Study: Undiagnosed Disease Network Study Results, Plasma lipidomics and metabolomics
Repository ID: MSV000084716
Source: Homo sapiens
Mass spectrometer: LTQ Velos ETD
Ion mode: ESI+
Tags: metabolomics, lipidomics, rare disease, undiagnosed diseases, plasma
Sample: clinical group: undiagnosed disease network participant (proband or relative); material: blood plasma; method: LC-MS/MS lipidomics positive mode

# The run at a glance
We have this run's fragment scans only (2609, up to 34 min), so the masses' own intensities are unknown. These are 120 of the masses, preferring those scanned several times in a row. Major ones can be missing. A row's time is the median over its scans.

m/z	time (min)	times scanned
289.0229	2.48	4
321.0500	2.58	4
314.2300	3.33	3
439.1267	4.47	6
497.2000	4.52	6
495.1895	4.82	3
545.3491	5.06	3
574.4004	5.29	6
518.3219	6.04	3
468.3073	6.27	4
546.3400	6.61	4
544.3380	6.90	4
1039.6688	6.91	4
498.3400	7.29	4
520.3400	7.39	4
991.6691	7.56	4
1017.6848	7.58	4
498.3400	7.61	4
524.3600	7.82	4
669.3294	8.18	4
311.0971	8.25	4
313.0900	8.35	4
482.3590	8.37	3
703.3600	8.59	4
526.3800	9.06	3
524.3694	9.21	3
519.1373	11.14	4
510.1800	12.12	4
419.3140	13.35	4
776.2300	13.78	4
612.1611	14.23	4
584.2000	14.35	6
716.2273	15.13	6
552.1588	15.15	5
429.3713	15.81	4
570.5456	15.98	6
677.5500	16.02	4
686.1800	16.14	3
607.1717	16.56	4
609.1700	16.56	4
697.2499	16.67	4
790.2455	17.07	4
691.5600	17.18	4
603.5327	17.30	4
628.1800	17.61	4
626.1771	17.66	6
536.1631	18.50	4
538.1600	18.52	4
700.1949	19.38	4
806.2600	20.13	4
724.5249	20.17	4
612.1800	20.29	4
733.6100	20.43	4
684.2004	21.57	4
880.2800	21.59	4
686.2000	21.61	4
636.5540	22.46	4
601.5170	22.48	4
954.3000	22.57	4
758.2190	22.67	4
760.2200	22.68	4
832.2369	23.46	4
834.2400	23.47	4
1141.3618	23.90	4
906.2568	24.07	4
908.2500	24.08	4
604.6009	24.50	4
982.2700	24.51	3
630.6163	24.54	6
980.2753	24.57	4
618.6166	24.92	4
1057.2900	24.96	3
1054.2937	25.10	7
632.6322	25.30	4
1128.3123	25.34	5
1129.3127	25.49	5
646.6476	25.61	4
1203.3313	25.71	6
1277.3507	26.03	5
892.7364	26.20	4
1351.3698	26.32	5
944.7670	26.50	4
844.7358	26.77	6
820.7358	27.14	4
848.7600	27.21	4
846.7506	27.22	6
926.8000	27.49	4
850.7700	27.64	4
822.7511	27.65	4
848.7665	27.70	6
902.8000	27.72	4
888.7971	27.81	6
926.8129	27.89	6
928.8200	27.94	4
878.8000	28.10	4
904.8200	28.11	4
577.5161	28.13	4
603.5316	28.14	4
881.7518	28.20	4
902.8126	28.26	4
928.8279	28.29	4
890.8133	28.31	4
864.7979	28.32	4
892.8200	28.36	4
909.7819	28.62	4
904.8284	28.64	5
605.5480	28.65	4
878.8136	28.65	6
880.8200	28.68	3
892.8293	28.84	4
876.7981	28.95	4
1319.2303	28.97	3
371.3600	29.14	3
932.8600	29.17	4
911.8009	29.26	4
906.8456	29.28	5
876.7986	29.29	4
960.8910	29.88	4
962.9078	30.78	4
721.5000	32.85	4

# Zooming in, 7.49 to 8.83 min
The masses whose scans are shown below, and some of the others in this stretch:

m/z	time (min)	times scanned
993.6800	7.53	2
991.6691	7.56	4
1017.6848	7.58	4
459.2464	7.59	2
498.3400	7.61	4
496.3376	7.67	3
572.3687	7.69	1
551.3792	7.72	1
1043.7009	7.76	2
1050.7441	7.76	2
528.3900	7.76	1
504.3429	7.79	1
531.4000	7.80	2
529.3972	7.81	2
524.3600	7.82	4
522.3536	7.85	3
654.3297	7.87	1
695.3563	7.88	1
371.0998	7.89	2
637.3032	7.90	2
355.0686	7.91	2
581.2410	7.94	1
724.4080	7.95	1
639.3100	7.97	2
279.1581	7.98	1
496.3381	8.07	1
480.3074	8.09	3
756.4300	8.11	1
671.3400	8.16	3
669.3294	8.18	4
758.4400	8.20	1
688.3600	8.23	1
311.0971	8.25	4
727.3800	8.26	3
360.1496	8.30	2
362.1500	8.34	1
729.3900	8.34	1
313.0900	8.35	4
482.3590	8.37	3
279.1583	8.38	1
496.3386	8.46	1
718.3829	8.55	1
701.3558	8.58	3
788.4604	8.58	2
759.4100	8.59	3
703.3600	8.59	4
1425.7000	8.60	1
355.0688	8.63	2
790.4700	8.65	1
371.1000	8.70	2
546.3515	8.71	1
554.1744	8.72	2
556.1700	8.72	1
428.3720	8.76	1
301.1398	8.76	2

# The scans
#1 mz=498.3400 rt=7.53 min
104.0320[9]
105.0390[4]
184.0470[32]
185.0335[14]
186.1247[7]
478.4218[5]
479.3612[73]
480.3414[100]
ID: Tentative composition C27H48NO7+. A better scan would help confirm this. Much of the strong signal is not assigned to this ion.

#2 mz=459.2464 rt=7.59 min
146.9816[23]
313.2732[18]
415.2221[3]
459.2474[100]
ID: Tentatively C=COP(=O)(O)OCC(O)COC(=O)CCCCCCCCCCCCCCC or a related isomer (C21H41O7P, [M+Na]+). (p = 0.51).
Candidates for C21H41O7P [M+Na]+, with the chance of each: C=COP(=O)(O)OCC(O)COC(=O)CCCCCCCCCCCCCCC (0.25); CCCCCCCCCCCCCCCC(=O)OCC(O)COP1(=O)OCCO1 (in silico) (0.10); none of these (0.65)
Peaks: 146.9816 C2H5NaO4P+; 313.2732 C19H37O3+; 459.2474 C21H41NaO7P+ precursor

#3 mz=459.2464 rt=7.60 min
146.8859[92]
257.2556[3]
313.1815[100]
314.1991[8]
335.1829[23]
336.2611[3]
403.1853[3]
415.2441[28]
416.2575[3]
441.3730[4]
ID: Tentative composition C21H41NaO7P+. A better scan would help confirm this.

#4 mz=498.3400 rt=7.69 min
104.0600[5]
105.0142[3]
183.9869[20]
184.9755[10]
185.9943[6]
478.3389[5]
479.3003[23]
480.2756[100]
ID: Tentative composition C27H48NO7+. A better scan would help confirm this. Much of the strong signal is not assigned to this ion.

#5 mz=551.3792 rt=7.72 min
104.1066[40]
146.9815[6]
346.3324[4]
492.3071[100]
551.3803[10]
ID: Mass differences fit C3H9N to 492.3071. Fragments with one fitting formula: 104.1066 C5H14NO+. Often a marker: 104.1066 (choline); isomers are possible. No formula scored well. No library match.

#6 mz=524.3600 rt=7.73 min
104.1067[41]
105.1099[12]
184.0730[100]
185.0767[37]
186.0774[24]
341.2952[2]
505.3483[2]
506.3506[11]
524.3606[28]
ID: The ion is C26H53NO7P+. The selected precursor is its M+2 isotope peak. (p = 0.97)

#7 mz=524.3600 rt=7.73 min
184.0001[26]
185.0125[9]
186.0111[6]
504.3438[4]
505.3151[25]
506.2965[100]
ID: The ion is C26H53NO7P+. The selected precursor is its M+2 isotope peak.

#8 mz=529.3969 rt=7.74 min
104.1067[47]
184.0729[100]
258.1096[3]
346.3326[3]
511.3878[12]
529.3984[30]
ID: Mass differences fit H2O to 511.3878. Fragments with one fitting formula: 104.1067 C5H14NO+. Often a marker: 104.1067 (choline); isomers are possible. Formula candidates: C25H58N2O7P+ 0.49. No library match.

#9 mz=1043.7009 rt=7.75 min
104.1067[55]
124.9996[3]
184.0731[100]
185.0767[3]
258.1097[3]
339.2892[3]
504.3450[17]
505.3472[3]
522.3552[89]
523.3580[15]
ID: The ion is C52H105N2O14P2+. (p = 0.99).
Peaks: 104.1067 C5H14NO+; 184.0731 C5H15NO4P+

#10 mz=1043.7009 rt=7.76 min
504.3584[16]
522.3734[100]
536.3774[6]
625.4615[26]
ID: The ion is C52H105N2O14P2+. A better scan would help confirm this. Much of the strong signal is not assigned to this ion.

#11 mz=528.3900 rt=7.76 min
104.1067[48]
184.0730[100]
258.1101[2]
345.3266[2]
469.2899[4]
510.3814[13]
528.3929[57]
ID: Mass differences fit H2O to 510.3814. Fragments with one fitting formula: 104.1067 C5H14NO+. Often a marker: 104.1067 (choline); isomers are possible. No formula scored well. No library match.

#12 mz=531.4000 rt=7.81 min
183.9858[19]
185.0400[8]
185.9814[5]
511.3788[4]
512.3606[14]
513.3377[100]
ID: Tentative composition C33H55O5+. A better scan would help confirm this. Much of the strong signal is not assigned to this ion.

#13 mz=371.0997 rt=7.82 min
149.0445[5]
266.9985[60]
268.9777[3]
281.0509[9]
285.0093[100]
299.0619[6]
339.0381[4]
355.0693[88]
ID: Reads as siloxane background ion. A better scan would help confirm this. (p = 0.93)

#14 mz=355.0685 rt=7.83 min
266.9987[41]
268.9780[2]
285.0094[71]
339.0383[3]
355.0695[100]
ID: Reads as siloxane background ion. (p = 0.95)

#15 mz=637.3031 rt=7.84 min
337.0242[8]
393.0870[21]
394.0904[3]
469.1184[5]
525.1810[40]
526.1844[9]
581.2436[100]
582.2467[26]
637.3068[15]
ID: Tentative composition C33H51O8P2+. (p = 0.58).
Candidates for C33H50O8P2 [M+H]+, with the chance of each: CC(C)(C)c1ccc(OP2(=O)OCC3(CO2)COP(=O)(Oc2ccc(C(C)(C)C)cc2C(C)(C)C)OC3)c(C(C)(C)C)c1 (0.47); none of these (0.53)
Peaks: 393.0870 C15H23O8P2+; 469.1184 C21H27O8P2+; 525.1810 C25H35O8P2+; 581.2436 C29H43O8P2+ (loss of C4H8); 637.3068 C33H51O8P2+ precursor

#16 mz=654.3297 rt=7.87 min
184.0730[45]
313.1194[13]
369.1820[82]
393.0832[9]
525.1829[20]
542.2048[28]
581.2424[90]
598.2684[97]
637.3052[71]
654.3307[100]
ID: Tentative composition C33H54NO8P2+. A better scan would help confirm this. (p = 0.76).
Peaks: 184.0730 C5H15NO4P+; 313.1194 C15H22O5P+; 369.1820 C19H30O5P+; 542.2048 C25H38NO8P2+; 581.2424 C29H43O8P2+ (loss of C4H11N); 598.2684 C29H46NO8P2+ (loss of C4H8); 637.3052 C33H51O8P2+ (loss of NH3); 654.3307 C33H54NO8P2+ precursor

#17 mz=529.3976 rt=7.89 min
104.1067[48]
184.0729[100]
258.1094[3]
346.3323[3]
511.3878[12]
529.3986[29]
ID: Mass differences fit H2O to 511.3878. Formula candidates: C32H53N2O4+ 0.80; C25H58N2O7P+ 0.17. The first would be C32H52N2O4 as [M+H]+. If C32H53N2O4+: fragment formulas: 511.3878 C32H51N2O3+, 104.1067 C5H14NO+. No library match.

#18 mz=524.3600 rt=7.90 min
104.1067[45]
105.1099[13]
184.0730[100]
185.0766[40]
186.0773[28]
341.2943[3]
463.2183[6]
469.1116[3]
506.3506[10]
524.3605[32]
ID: The ion is C26H53NO7P+. The selected precursor is its M+2 isotope peak. (p = 0.97)

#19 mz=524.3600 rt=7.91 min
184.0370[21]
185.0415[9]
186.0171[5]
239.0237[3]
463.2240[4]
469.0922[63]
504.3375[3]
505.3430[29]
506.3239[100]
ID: The ion is C26H53NO7P+. The selected precursor is its M+2 isotope peak. (p = 0.90)

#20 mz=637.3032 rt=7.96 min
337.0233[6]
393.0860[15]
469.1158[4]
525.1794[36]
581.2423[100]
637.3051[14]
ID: Tentative composition C33H51O8P2+. Another ion of the same compound would help confirm this. (p = 0.68).
Peaks: 337.0233 C11H15O8P2+; 393.0860 C15H23O8P2+; 469.1158 C21H27O8P2+; 525.1794 C25H35O8P2+; 581.2423 C29H43O8P2+ (loss of C4H8); 637.3051 C33H51O8P2+ precursor

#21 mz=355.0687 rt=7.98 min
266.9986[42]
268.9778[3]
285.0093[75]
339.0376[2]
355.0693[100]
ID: Reads as siloxane background ion. (p = 0.95)

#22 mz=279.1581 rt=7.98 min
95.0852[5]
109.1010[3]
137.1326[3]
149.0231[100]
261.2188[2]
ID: Tentatively Dibutyl phthalate, CCCCOC(=O)c1ccccc1C(=O)OCCCC or a related isomer (C16H22O4, [M+H]+). (p = 0.52). Likely class: Benzene and substituted derivatives.
Peaks: 95.0852 C7H11+; 149.0231 C8H5O3+

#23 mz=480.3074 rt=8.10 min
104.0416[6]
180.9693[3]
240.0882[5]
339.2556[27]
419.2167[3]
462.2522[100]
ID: The ion is C23H47NO7P+. A better scan would help confirm this. Much of the strong signal is not assigned to this ion.

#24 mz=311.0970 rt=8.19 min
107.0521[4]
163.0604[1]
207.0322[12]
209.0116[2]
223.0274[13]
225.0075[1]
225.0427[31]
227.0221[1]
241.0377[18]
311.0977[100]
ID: Reads as siloxane background ion. (p = 0.95)

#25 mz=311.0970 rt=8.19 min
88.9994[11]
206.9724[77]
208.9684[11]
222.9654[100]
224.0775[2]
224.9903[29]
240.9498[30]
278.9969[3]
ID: Reads as siloxane background ion. A better scan would help confirm this. (p = 0.93)

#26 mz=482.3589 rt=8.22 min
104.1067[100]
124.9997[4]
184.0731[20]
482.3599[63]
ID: Likely the lipid LPC O-16:0 (C24H52NO6P, [M+H]+). (p = 0.84).
Peaks: 104.1067 C5H14NO+; 184.0731 C5H15NO4P+; 482.3599 C24H53NO6P+ precursor

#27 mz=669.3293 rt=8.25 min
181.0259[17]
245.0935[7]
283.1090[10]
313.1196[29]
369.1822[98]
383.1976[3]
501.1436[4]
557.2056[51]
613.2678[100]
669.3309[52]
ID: Mass differences fit C4H8 to 613.2678. Formula candidates: C34H55O9P2+ 0.17. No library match.

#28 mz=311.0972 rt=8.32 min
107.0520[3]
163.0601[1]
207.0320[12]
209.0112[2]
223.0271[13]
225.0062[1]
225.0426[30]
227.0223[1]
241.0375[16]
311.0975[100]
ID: Reads as siloxane background ion. (p = 0.95)

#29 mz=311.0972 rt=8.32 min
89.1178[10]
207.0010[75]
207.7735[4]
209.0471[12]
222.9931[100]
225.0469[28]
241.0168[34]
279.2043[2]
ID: Reads as siloxane background ion. A better scan would help confirm this. (p = 0.93)

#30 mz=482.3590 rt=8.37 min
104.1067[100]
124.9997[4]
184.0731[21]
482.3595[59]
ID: Likely the lipid LPC O-16:0 (C24H52NO6P, [M+H]+). (p = 0.84).
Peaks: 104.1067 C5H14NO+; 184.0731 C5H15NO4P+; 482.3595 C24H53NO6P+ precursor

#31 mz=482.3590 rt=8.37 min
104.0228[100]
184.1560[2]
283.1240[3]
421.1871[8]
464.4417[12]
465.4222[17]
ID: The ion is C24H53NO6P+. A better scan would help confirm this.

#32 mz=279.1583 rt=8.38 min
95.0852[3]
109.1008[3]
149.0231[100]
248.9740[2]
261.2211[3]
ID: C16H23O4+; most likely C16H22O4 as [M+H]+. No structure assigned. A better scan would help confirm this. (p = 0.91).
Peaks: 149.0231 C8H5O3+

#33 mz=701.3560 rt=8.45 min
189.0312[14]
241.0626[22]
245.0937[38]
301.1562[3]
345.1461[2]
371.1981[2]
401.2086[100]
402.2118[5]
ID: Tentative composition C35H59O10P2+. (p = 0.75).
Peaks: 189.0312 C7H10O4P+; 241.0626 C11H14O4P+; 245.0937 C11H18O4P+; 401.2086 C20H34O6P+

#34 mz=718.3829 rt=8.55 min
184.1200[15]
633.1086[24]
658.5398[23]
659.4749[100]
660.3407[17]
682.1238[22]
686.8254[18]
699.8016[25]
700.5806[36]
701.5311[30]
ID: Tentative composition C35H62NO10P2+. Another ion of the same compound would help confirm this. Much of the strong signal is not assigned to this ion.

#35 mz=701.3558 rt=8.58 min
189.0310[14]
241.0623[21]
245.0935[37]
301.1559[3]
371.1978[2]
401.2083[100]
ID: Tentative composition C35H59O10P2+. (p = 0.75).
Peaks: 189.0310 C7H10O4P+; 241.0623 C11H14O4P+; 245.0935 C11H18O4P+; 401.2083 C20H34O6P+

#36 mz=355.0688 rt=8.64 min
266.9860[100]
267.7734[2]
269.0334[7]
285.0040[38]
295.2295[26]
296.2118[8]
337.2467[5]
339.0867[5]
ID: Reads as siloxane background ion. A better scan would help confirm this. (p = 0.93)

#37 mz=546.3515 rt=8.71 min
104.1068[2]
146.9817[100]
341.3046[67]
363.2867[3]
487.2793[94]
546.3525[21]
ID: Likely the lipid LPC 18:0 (C26H54NO7P, [M+Na]+). (p = 0.74).
Peaks: 146.9817 C2H5NaO4P+; 341.3046 C21H41O3+; 487.2793 C23H45NaO7P+ (loss of C3H9N); 546.3525 C26H54NNaO7P+ precursor

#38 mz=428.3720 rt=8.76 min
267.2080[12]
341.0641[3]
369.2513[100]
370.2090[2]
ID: Tentative composition C25H50NO4+. Much of the strong signal is not assigned to this ion.

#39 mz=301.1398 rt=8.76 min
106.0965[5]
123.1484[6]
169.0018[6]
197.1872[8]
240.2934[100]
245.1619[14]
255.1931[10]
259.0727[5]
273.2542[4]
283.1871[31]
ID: The ion is C16H22NaO4+. A better scan would help confirm this.

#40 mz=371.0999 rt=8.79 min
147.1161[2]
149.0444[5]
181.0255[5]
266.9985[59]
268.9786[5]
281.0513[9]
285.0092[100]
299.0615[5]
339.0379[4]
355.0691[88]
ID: Reads as siloxane background ion. A better scan would help confirm this. (p = 0.93)

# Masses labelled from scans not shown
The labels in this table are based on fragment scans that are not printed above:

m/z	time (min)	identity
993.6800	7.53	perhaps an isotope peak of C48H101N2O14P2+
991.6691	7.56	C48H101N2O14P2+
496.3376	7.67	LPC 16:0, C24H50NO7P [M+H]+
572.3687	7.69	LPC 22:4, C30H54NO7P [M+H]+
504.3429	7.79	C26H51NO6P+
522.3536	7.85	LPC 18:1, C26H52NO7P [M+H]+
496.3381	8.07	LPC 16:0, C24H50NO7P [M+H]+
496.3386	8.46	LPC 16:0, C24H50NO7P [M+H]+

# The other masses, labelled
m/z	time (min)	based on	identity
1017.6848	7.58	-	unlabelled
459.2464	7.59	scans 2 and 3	tentatively C=COP(=O)(O)OCC(O)COC(=O)CCCCCCCCCCCCCCC or an isomer, C21H41O7P [M+Na]+
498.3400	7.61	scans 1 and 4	tentatively C27H48NO7+ (the spectrum may be mixed)
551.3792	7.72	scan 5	unlabelled
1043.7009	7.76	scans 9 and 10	C52H105N2O14P2+
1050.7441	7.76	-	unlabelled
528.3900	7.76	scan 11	unlabelled
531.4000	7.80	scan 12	tentatively C33H55O5+ (the spectrum may be mixed)
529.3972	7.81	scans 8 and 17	unlabelled
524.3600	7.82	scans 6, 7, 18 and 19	perhaps an isotope peak of C26H53NO7P+
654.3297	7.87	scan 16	tentatively C33H54NO8P2+
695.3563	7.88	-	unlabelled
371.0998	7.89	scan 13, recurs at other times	probably a siloxane background ion (perhaps background, or a peak's tail)
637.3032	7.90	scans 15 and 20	tentatively C33H51O8P2+
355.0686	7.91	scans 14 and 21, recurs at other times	probably a siloxane background ion (perhaps background, or a peak's tail)
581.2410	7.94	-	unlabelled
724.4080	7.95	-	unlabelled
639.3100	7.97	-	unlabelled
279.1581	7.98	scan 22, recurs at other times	tentatively Dibutyl phthalate or an isomer, C16H22O4 [M+H]+, usually a lab contaminant (perhaps background, or a peak's tail)
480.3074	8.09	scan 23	probably C23H47NO7P+ (the spectrum may be mixed)
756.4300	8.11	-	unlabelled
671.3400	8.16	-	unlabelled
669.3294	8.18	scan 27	unlabelled
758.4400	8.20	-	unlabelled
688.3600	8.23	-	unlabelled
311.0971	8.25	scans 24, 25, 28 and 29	probably a siloxane background ion
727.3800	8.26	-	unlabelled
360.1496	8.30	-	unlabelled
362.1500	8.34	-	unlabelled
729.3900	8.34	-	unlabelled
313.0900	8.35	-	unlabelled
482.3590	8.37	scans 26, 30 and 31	likely LPC O-16:0, C24H52NO6P [M+H]+
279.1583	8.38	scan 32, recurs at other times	probably C16H22O4 [M+H]+ (perhaps background, or a peak's tail)
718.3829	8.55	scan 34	tentatively C35H62NO10P2+ (the spectrum may be mixed)
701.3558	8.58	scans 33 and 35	tentatively C35H59O10P2+
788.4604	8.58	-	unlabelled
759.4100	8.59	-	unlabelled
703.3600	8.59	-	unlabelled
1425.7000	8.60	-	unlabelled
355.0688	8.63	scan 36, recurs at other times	probably a siloxane background ion (perhaps background, or a peak's tail)
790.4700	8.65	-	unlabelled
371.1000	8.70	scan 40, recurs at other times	probably a siloxane background ion (perhaps background, or a peak's tail)
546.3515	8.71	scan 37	likely LPC 18:0, C26H54NO7P [M+Na]+
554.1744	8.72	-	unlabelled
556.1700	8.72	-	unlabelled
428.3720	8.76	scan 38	tentatively C25H50NO4+ (the spectrum may be mixed)
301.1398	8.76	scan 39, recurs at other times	probably C16H22NaO4+ (perhaps background, or a peak's tail)